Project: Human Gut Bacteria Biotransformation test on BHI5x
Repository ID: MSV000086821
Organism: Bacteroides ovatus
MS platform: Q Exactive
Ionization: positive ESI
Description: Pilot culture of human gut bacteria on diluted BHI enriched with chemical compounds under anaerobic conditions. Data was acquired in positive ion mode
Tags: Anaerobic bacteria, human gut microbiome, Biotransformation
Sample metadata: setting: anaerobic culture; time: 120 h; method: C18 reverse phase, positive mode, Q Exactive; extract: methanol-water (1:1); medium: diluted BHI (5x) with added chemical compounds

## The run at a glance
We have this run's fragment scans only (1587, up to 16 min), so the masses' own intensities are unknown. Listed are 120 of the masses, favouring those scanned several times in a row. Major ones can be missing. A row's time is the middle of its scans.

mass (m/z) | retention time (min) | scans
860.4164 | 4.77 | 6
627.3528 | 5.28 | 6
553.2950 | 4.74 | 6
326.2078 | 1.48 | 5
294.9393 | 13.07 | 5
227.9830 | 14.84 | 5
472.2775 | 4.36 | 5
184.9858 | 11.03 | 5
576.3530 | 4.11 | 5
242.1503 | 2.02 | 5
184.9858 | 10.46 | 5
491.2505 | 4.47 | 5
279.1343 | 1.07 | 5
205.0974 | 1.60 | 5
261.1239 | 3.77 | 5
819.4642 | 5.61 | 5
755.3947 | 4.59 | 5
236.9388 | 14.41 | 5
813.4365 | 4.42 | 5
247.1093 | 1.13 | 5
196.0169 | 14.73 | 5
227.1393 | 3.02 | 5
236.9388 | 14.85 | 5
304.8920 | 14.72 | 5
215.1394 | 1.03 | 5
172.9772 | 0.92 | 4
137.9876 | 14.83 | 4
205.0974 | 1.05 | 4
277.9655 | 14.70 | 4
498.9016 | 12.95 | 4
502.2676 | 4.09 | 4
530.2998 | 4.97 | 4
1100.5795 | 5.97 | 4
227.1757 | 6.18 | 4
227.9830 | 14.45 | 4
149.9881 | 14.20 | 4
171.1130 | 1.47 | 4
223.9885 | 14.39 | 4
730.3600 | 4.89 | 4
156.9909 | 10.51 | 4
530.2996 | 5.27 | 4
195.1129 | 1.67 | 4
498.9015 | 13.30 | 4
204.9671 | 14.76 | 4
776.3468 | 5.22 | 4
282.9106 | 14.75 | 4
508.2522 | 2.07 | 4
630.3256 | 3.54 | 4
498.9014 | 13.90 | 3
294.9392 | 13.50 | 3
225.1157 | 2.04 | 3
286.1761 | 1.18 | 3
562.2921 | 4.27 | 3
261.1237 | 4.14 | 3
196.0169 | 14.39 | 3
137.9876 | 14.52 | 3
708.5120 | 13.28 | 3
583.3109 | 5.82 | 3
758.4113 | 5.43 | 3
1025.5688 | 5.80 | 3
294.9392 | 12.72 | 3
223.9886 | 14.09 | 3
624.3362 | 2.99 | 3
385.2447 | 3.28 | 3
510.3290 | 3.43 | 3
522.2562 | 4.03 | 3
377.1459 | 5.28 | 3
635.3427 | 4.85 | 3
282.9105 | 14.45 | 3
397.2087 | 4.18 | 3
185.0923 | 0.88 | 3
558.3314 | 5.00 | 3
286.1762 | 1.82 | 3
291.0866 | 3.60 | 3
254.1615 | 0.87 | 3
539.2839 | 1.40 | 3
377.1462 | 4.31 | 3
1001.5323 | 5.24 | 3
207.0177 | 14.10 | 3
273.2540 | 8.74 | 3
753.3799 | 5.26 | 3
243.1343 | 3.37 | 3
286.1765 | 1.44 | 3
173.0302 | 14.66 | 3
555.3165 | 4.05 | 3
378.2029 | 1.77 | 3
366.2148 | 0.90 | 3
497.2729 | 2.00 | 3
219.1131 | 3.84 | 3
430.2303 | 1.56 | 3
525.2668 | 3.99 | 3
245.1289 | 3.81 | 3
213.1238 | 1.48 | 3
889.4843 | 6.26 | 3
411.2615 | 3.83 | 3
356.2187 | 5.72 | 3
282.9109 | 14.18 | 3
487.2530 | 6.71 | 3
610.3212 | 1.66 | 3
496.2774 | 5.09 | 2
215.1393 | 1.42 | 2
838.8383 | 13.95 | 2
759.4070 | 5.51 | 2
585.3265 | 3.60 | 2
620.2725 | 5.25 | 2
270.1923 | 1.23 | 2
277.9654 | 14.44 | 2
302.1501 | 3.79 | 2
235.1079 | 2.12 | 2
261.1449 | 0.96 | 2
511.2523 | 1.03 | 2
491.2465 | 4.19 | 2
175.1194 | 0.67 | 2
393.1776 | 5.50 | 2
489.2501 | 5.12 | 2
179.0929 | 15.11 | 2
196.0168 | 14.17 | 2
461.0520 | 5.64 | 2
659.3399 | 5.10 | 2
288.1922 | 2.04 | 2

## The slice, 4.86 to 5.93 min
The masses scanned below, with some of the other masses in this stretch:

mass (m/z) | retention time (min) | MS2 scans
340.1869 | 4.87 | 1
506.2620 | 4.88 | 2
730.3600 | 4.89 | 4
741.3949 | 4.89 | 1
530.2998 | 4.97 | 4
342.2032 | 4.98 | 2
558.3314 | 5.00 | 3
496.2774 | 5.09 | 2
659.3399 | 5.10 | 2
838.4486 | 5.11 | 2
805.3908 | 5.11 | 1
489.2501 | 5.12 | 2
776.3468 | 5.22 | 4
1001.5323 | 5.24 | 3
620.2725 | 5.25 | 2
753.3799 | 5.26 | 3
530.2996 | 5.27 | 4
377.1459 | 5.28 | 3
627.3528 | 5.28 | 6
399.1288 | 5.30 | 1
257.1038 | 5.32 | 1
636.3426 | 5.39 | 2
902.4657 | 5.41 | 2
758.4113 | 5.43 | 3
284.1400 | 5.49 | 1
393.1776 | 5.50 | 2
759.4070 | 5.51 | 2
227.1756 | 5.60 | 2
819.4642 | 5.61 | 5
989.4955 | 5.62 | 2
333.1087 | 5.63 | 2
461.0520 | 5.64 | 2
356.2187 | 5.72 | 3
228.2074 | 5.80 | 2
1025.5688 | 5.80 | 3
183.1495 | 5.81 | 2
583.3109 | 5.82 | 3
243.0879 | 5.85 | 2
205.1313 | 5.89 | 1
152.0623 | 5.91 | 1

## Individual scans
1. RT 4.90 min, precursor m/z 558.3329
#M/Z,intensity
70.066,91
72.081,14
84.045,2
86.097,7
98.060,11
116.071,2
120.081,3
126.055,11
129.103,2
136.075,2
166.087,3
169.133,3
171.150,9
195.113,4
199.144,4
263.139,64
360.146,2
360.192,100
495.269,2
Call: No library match. Formula candidates: C34H44N3O4+ 0.26. Fragments with one fitting formula: 126.055 C6H8NO2+, 98.060 C5H8NO+, 86.097 C5H12N+, 72.081 C4H10N+, 70.066 C4H8N+.

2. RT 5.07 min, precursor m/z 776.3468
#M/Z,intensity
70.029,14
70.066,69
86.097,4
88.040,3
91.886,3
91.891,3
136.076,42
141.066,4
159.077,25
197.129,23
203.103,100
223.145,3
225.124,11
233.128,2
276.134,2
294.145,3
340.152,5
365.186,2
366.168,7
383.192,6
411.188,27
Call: Ion formula C35H50N7O13+; adduct and structure open. Confidence 0.96. Class: Polypeptides.
Annotated peaks:
  70.029 C3H4NO+
  70.066 C4H8N+
  86.097 C5H12N+
  136.076 C8H10NO+
  141.066 C6H9N2O2+
  159.077 C6H11N2O3+
  197.129 C10H17N2O2+
  203.103 C8H15N2O4+
  225.124 C11H17N2O3+
  340.152 C16H18N7O2+
  366.168 C18H20N7O2+
  383.192 C16H31O10+
  411.188 C18H27N4O7+

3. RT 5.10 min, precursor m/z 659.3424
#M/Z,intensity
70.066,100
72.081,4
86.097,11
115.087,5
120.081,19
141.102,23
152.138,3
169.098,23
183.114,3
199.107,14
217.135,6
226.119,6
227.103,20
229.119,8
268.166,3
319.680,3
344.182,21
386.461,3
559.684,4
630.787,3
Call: C32H47N6O9+; most likely C32H46N6O9 as [M+H]+. No structure assigned. Confidence 0.98. Class: Carboxylic acids and derivatives.
Structure candidates for C32H46N6O9 [M+H]+, most likely first:
  24% CC(N)C(=O)N1CCCC1C(=O)NC(Cc1ccccc1)C(=O)N1CCCC1C(=O)NC(CCC(=O)O)C(=O)NC(C(=O)O)C(C)C (in silico)
  76% something else
Annotated peaks:
  70.066 C4H8N+
  72.081 C4H10N+
  86.097 C5H12N+
  115.087 C5H11N2O+
  120.081 C8H10N+
  141.102 C7H13N2O+
  169.098 C8H13N2O2+
  199.107 C9H15N2O3+
  217.135 C13H17N2O+
  226.119 C10H16N3O3+
  227.103 C10H15N2O4+
  344.182 C15H26N3O6+

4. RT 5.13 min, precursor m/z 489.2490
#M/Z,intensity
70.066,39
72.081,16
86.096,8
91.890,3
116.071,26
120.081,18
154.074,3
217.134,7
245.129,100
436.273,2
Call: Ion formula C28H33N4O4+; adduct and structure open. Confidence 0.99. Class: Carboxylic acids and derivatives.
Annotated peaks:
  70.066 C4H8N+
  72.081 C4H10N+
  86.096 C5H12N+
  116.071 C5H10NO2+
  120.081 C8H10N+
  217.134 C13H17N2O+
  245.129 C14H17N2O2+

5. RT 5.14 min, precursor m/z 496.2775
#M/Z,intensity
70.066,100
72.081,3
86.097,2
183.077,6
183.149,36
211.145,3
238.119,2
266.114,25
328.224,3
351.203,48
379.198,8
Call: C23H38N5O7+; most likely C23H37N5O7 as [M+H]+. No structure assigned. Confidence 0.94. Class: Polypeptides.
Structure candidates for C23H37N5O7 [M+H]+, most likely first:
  8% CCC(C)C(NC(=O)C1CCCN1C(=O)CNC(=O)C1CCC(=O)N1)C(=O)NC(C(=O)O)C(C)C (in silico)
  6% CC(C)CC(NC(=O)C1CCCN1C(=O)CNC(=O)C1CCC(=O)N1)C(=O)NC(C(=O)O)C(C)C (in silico)
  86% something else
Annotated peaks:
  70.066 C4H8N+
  183.077 C8H11N2O3+
  183.149 C10H19N2O+
  266.114 C12H16N3O4+
  351.203 C17H27N4O4+
  379.198 C18H27N4O5+

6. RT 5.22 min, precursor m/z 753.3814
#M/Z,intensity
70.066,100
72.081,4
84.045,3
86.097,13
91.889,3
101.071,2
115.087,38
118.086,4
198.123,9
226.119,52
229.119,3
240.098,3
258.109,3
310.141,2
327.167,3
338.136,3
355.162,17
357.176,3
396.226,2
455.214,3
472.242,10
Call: C33H53N8O12+; most likely C33H52N8O12 as [M+H]+. No structure assigned. Confidence 0.78.
Structure candidates for C33H52N8O12 [M+H]+, most likely first:
  6% CC(C)CC(NC(=O)CNC(=O)C1CCC(=O)N1)C(=O)N1CCCC1C(=O)NC(CCC(N)=O)C(=O)NC(CCC(=O)O)C(=O)NC(C(=O)O)C(C)C (in silico)
  4% CCC(C)C(NC(=O)CNC(=O)C1CCC(=O)N1)C(=O)N1CCCC1C(=O)NC(CCC(N)=O)C(=O)NC(CCC(=O)O)C(=O)NC(C(=O)O)C(C)C (in silico)
  90% something else
Annotated peaks:
  70.066 C4H8N+
  72.081 C4H10N+
  86.097 C5H12N+
  115.087 C5H11N2O+
  118.086 C5H12NO2+
  198.123 C9H16N3O2+
  226.119 C10H16N3O3+
  355.162 C15H23N4O6+
  472.242 C20H34N5O8+

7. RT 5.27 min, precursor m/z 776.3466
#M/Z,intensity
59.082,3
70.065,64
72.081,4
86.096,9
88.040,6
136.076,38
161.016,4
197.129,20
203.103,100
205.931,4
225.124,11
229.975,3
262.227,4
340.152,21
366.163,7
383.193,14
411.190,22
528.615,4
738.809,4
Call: C35H50N7O13+; most likely C35H49N7O13 as [M+H]+. No structure assigned. Confidence 0.92. Class: Polypeptides.
Structure candidates for C35H49N7O13 [M+H]+, most likely first:
  13% CC(C)CC(NC(=O)C1CCC(=O)N1)C(=O)NC(CC(=O)O)C(=O)NC(C)C(=O)NC(Cc1ccc(O)cc1)C(=O)N1CCCC1C(=O)NC(CO)C(=O)O (in silico)
  5% CCC(C)C(NC(=O)C1CCC(=O)N1)C(=O)NC(CC(=O)O)C(=O)NC(C)C(=O)NC(Cc1ccc(O)cc1)C(=O)N1CCCC1C(=O)NC(CO)C(=O)O (in silico)
  82% something else
Annotated peaks:
  70.065 C4H8N+
  86.096 C5H12N+
  88.040 C3H6NO2+
  136.076 C8H10NO+
  197.129 C10H17N2O2+
  203.103 C8H15N2O4+
  225.124 C11H17N2O3+
  366.163 C12H24N5O8+
  383.193 C17H27N4O6+

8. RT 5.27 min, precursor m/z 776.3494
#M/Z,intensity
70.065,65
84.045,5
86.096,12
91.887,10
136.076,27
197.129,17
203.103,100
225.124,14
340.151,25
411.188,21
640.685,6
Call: C35H50N7O13+; most likely C35H49N7O13 as [M+H]+. No structure assigned. Confidence 0.92. Class: Polypeptides.
Structure candidates for C35H49N7O13 [M+H]+, most likely first:
  13% CC(C)CC(NC(=O)C1CCC(=O)N1)C(=O)NC(CC(=O)O)C(=O)NC(C)C(=O)NC(Cc1ccc(O)cc1)C(=O)N1CCCC1C(=O)NC(CO)C(=O)O (in silico)
  5% CCC(C)C(NC(=O)C1CCC(=O)N1)C(=O)NC(CC(=O)O)C(=O)NC(C)C(=O)NC(Cc1ccc(O)cc1)C(=O)N1CCCC1C(=O)NC(CO)C(=O)O (in silico)
  82% something else
Annotated peaks:
  70.065 C4H8N+
  84.045 C4H6NO+
  86.096 C5H12N+
  136.076 C8H10NO+
  197.129 C10H17N2O2+
  203.103 C8H15N2O4+
  225.124 C11H17N2O3+
  411.188 C18H27N4O7+

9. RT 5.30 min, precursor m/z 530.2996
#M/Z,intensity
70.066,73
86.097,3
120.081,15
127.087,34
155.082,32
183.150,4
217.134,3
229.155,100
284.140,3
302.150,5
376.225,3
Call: C27H40N5O6+; most likely C27H39N5O6 as [M+H]+. No structure assigned. Confidence 0.99. Class: Polypeptides.
Structure candidates for C27H39N5O6 [M+H]+, most likely first:
  49% CCC(C)C(NC(=O)C1CCCN1C(=O)C(Cc1ccccc1)NC(=O)C1CCCN1C(=O)CN)C(=O)O
  21% CC(C)CC(NC(=O)C1CCCN1C(=O)C(Cc1ccccc1)NC(=O)C1CCCN1C(=O)CN)C(=O)O
  30% something else
Annotated peaks:
  70.066 C4H8N+
  120.081 C8H10N+
  127.087 C6H11N2O+
  155.082 C7H11N2O2+
  183.150 C10H19N2O+
  229.155 C11H21N2O3+
  302.150 C16H20N3O3+

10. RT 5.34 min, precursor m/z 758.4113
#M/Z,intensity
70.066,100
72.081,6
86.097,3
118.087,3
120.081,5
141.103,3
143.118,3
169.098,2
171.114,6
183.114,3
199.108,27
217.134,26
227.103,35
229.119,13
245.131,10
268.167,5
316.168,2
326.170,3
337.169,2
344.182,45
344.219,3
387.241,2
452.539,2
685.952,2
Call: Ion formula C37H56N7O10+; adduct and structure open. Confidence 0.99. Class: Carboxylic acids and derivatives.
Annotated peaks:
  70.066 C4H8N+
  72.081 C4H10N+
  120.081 C8H10N+
  171.114 C8H15N2O2+
  199.108 C9H15N2O3+
  217.134 C13H17N2O+
  227.103 C10H15N2O4+
  229.119 C10H17N2O4+
  344.182 C15H26N3O6+

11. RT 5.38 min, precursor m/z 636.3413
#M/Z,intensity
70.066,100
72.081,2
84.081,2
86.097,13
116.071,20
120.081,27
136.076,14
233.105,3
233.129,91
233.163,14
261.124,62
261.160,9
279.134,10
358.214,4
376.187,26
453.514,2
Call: C34H46N5O7+; most likely C34H45N5O7 as [M+H]+. No structure assigned. Confidence 1.00.
Structure candidates for C34H45N5O7 [M+H]+, most likely first:
  7% CCC(C)C(NC(=O)C(N)Cc1ccccc1)C(=O)N1CCCC1C(=O)NC(Cc1ccc(O)cc1)C(=O)N1CCCC1C(=O)O (in silico)
  3% CC(C)CC(NC(=O)C(N)Cc1ccccc1)C(=O)N1CCCC1C(=O)NC(Cc1ccc(O)cc1)C(=O)N1CCCC1C(=O)O (in silico)
  90% something else
Annotated peaks:
  70.066 C4H8N+
  86.097 C5H12N+
  116.071 C5H10NO2+
  120.081 C8H10N+
  136.076 C8H10NO+
  233.129 C13H17N2O2+
  261.124 C14H17N2O3+
  261.160 C15H21N2O2+
  279.134 C14H19N2O4+
  376.187 C19H26N3O5+

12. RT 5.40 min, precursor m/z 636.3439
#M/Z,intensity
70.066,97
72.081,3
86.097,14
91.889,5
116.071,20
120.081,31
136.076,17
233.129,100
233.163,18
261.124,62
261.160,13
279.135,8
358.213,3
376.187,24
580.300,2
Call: Best ion formula, uncertain: C30H47N6O9+. The selected precursor is its M+1 isotope peak. Confidence 0.62.

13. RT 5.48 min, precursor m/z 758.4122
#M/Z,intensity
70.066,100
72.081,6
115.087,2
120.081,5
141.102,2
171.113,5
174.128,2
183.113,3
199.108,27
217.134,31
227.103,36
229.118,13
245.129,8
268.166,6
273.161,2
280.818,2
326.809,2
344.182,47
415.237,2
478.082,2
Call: Ion formula C37H56N7O10+; adduct and structure open. Confidence 0.99. Class: Carboxylic acids and derivatives.
Annotated peaks:
  70.066 C4H8N+
  72.081 C4H10N+
  120.081 C8H10N+
  171.113 C8H15N2O2+
  199.108 C9H15N2O3+
  217.134 C13H17N2O+
  227.103 C10H15N2O4+
  229.118 C10H17N2O4+
  245.129 C14H17N2O2+
  268.166 C13H22N3O3+
  344.182 C15H26N3O6+

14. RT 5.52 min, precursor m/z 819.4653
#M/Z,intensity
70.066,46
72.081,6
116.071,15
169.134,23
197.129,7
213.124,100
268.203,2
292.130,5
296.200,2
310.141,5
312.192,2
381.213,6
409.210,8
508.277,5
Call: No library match. No formula scored well. Fragments with one fitting formula: 169.134 C9H17N2O+, 116.071 C5H10NO2+, 72.081 C4H10N+, 70.066 C4H8N+.

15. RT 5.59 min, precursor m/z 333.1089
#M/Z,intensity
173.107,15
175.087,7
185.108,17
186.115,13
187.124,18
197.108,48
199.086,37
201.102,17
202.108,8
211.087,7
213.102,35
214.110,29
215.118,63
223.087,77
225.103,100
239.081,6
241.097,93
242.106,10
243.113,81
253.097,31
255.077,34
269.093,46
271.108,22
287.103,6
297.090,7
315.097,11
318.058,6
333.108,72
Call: C16H17N2O6+; most likely C16H16N2O6 as [M+H]+. No structure assigned. Confidence 0.88.
Annotated peaks:
  173.107 C11H13N2+
  175.087 C10H11N2O+
  185.108 C12H13N2+
  186.115 C12H14N2+•
  187.124 C12H15N2+
  197.108 C13H13N2+
  199.086 C12H11N2O+
  201.102 C12H13N2O+
  211.087 C13H11N2O+
  213.102 C13H13N2O+
  214.110 C13H14N2O+•
  215.118 C13H15N2O+
  223.087 C14H11N2O+
  225.103 C14H13N2O+
  239.081 C14H11N2O2+
  241.097 C14H13N2O2+
  242.106 C14H14N2O2+•
  243.113 C14H15N2O2+
  253.097 C15H13N2O2+
  255.077 C14H11N2O3+
  269.093 C15H13N2O3+
  271.108 C15H15N2O3+
  287.103 C15H15N2O4+
  315.097 C16H15N2O5+
  333.108 C16H17N2O6+ precursor

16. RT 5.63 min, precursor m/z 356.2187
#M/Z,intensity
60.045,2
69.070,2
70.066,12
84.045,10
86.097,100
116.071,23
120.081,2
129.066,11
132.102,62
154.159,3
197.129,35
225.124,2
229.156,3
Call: Ion formula C17H30N3O5+; adduct and structure open. Confidence 1.00.
Annotated peaks:
  70.066 C4H8N+
  84.045 C4H6NO+
  86.097 C5H12N+
  116.071 C5H10NO2+
  129.066 C5H9N2O2+
  132.102 C6H14NO2+
  197.129 C10H17N2O2+

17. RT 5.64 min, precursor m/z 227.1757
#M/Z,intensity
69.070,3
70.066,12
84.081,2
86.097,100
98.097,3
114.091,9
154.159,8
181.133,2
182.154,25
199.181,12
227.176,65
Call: Ion formula C12H23N2O2+; adduct and structure open. Confidence 1.00.
Annotated peaks:
  70.066 C4H8N+
  86.097 C5H12N+
  114.091 C6H12NO+
  154.159 C10H20N+
  182.154 C11H20NO+
  199.181 C11H23N2O+
  227.176 C12H23N2O2+ precursor

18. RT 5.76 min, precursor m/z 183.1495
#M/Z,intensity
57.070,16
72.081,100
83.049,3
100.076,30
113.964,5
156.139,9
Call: Ion formula C10H19N2O+; adduct and structure open. Confidence 1.00.
Annotated peaks:
  57.070 C4H9+
  72.081 C4H10N+
  100.076 C5H10NO+
  156.139 C9H18NO+

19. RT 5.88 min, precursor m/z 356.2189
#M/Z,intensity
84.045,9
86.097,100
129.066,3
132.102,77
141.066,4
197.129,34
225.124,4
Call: Ion formula C17H30N3O5+; adduct and structure open. Confidence 1.00.
Annotated peaks:
  84.045 C4H6NO+
  86.097 C5H12N+
  132.102 C6H14NO2+
  197.129 C10H17N2O2+
  225.124 C11H17N2O3+

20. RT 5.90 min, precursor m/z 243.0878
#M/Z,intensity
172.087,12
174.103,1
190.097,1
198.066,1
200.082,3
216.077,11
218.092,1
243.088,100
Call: C12H10N4O2, seen as [M+H]+. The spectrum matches lumichrome, Cc1cc2nc3nc(O)nc(O)c3nc2cc1C (MSI level 2).
Annotated peaks:
  172.087 C10H10N3+
  198.066 C11H8N3O+
  200.082 C11H10N3O+
  216.077 C11H10N3O2+
  243.088 C12H11N4O2+ precursor

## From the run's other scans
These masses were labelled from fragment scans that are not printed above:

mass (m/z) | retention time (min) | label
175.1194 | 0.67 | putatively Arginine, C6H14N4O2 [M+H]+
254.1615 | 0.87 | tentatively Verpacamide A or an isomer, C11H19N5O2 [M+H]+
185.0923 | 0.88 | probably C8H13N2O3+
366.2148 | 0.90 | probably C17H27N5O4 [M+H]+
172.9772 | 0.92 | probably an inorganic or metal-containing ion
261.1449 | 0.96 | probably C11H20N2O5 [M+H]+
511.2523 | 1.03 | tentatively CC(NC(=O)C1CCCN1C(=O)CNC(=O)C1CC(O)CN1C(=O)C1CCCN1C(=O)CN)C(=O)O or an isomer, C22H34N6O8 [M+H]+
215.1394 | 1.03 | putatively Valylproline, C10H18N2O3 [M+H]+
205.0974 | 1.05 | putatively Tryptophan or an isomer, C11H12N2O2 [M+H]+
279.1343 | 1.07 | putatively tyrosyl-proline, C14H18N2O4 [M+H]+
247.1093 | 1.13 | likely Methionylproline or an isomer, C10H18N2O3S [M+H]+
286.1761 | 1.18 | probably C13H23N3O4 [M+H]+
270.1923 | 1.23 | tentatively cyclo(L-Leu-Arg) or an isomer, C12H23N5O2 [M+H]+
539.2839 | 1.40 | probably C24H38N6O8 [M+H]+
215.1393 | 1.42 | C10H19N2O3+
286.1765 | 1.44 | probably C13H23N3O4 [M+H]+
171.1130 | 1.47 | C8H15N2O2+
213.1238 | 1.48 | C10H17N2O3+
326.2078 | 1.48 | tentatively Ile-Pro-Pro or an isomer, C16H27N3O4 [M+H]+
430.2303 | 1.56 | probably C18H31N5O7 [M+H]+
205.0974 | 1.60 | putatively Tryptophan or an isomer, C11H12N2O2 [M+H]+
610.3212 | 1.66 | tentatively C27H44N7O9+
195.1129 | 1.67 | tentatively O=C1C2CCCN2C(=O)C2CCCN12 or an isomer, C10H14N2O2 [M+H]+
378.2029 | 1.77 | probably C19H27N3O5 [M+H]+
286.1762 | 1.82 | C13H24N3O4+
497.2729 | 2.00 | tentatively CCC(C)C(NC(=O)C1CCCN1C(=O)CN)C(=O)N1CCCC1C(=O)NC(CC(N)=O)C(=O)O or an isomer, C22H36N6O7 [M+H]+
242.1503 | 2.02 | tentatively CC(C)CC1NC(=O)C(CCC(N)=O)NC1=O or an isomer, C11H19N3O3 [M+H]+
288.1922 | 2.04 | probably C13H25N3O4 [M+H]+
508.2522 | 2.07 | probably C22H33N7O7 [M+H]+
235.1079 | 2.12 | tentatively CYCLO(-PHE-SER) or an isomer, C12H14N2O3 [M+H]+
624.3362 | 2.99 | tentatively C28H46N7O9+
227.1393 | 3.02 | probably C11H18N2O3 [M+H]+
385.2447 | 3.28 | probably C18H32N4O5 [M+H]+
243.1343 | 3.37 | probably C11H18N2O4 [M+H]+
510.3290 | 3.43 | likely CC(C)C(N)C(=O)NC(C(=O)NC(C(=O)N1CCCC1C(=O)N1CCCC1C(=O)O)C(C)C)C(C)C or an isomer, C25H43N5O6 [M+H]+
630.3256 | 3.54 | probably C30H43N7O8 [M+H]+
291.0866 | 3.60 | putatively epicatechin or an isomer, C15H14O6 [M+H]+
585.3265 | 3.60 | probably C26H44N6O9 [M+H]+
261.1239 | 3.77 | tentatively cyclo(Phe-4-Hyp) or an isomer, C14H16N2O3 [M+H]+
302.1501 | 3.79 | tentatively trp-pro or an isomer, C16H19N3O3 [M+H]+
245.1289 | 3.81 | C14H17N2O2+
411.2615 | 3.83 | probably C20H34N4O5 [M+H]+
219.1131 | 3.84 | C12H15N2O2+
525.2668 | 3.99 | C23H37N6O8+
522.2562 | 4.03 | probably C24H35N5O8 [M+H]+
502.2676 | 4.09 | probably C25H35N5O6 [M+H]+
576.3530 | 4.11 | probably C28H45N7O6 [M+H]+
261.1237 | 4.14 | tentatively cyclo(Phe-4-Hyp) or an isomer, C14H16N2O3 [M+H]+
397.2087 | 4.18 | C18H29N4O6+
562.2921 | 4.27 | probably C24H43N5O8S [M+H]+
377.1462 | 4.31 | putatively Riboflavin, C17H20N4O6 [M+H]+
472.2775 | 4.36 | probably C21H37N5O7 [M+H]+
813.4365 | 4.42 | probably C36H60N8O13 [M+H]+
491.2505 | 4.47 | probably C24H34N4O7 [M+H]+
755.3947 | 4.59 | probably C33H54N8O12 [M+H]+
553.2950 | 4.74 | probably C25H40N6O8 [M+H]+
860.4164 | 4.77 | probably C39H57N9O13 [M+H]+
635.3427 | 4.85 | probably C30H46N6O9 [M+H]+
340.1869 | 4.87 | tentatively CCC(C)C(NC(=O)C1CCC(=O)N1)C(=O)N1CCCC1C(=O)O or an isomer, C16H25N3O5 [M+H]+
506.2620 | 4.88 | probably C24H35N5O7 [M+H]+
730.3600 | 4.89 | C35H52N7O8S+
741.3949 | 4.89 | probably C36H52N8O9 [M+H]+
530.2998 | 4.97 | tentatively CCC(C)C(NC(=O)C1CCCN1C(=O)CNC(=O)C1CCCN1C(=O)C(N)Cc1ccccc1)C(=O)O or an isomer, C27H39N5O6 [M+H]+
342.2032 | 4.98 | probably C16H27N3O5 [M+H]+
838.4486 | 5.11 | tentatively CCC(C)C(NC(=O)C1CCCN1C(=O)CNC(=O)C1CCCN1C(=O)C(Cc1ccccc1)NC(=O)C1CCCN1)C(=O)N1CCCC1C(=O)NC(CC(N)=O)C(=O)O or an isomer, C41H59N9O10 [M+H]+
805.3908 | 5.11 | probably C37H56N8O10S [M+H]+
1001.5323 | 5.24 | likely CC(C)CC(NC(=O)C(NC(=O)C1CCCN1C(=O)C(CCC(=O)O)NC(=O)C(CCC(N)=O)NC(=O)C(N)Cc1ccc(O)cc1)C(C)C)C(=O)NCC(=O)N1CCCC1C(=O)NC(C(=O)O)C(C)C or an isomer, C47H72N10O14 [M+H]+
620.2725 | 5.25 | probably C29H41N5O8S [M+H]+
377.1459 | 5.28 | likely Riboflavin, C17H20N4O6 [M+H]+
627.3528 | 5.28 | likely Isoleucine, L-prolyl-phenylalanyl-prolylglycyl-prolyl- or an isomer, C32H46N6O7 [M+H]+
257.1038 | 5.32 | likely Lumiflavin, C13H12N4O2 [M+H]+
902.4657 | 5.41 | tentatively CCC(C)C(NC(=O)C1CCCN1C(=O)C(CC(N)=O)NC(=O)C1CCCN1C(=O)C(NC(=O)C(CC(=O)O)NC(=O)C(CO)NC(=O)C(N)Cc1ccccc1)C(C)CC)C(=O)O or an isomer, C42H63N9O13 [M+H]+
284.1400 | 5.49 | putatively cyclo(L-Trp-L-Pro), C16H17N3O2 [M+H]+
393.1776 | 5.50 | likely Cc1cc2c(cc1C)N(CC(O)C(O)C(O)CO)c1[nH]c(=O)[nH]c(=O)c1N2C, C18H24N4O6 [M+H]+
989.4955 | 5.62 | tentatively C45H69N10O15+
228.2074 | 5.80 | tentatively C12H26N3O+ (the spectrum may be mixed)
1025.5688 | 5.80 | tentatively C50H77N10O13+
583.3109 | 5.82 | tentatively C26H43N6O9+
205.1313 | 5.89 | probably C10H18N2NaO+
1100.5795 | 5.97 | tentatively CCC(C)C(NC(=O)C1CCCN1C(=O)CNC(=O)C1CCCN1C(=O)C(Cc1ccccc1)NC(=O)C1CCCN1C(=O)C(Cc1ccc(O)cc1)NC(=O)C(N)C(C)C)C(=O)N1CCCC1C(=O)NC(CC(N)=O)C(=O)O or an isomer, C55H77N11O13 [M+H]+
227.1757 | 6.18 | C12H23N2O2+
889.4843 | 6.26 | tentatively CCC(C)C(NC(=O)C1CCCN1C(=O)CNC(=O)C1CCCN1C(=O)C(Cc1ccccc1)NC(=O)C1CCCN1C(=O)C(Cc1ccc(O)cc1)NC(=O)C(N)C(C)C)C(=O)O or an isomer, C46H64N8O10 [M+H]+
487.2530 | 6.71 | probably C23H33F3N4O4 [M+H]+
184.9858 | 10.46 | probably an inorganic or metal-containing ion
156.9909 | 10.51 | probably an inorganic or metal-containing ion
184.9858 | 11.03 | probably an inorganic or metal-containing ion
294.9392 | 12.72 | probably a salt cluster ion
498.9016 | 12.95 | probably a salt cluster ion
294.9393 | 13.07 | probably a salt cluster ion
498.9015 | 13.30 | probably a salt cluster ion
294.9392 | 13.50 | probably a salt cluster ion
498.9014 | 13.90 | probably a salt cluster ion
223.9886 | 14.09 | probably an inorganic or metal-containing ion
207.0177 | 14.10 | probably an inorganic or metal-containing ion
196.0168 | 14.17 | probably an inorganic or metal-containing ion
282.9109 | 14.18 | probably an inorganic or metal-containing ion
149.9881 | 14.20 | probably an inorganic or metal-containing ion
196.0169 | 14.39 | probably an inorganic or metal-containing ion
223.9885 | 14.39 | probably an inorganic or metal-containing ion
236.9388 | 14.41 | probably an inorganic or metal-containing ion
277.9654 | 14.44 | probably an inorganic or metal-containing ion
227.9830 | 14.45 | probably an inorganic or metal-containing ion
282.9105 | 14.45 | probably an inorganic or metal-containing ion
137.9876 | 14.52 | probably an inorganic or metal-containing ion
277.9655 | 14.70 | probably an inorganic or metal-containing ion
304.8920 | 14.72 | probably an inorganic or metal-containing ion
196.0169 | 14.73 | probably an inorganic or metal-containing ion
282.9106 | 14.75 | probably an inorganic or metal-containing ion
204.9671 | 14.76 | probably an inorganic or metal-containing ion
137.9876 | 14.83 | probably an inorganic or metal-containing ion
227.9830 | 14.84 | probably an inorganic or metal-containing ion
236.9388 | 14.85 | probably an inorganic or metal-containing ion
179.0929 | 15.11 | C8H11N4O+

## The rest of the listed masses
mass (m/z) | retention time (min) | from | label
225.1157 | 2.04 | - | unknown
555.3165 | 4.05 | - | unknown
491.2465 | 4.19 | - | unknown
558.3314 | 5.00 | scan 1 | unknown
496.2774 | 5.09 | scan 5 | probably C23H37N5O7 [M+H]+
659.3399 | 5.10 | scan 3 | probably C32H46N6O9 [M+H]+
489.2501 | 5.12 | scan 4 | C28H33N4O4+
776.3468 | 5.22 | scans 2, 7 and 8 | probably C35H49N7O13 [M+H]+
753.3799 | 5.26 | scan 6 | probably C33H52N8O12 [M+H]+
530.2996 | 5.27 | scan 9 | probably C27H39N5O6 [M+H]+
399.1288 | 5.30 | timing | probably [M+Na]+ of the molecule that gives 377.1459 (likely Riboflavin)
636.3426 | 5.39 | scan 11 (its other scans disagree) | probably C34H45N5O7 [M+H]+
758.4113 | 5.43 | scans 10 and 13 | C37H56N7O10+
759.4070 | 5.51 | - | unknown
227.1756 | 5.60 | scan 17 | C12H23N2O2+
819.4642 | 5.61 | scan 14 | unknown
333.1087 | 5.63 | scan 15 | probably C16H16N2O6 [M+H]+
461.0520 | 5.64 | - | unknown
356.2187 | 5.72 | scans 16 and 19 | C17H30N3O5+
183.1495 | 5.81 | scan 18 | C10H19N2O+
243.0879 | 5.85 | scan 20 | putatively lumichrome, C12H10N4O2 [M+H]+
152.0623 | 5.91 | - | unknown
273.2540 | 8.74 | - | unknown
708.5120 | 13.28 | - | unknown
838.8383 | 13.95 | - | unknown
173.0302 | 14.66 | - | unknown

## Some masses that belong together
- At 5.28 min, 2 masses probably come from one molecule, likely Riboflavin (C17H20N4O6): 377.1459 [M+H]+ and 399.1288 [M+Na]+.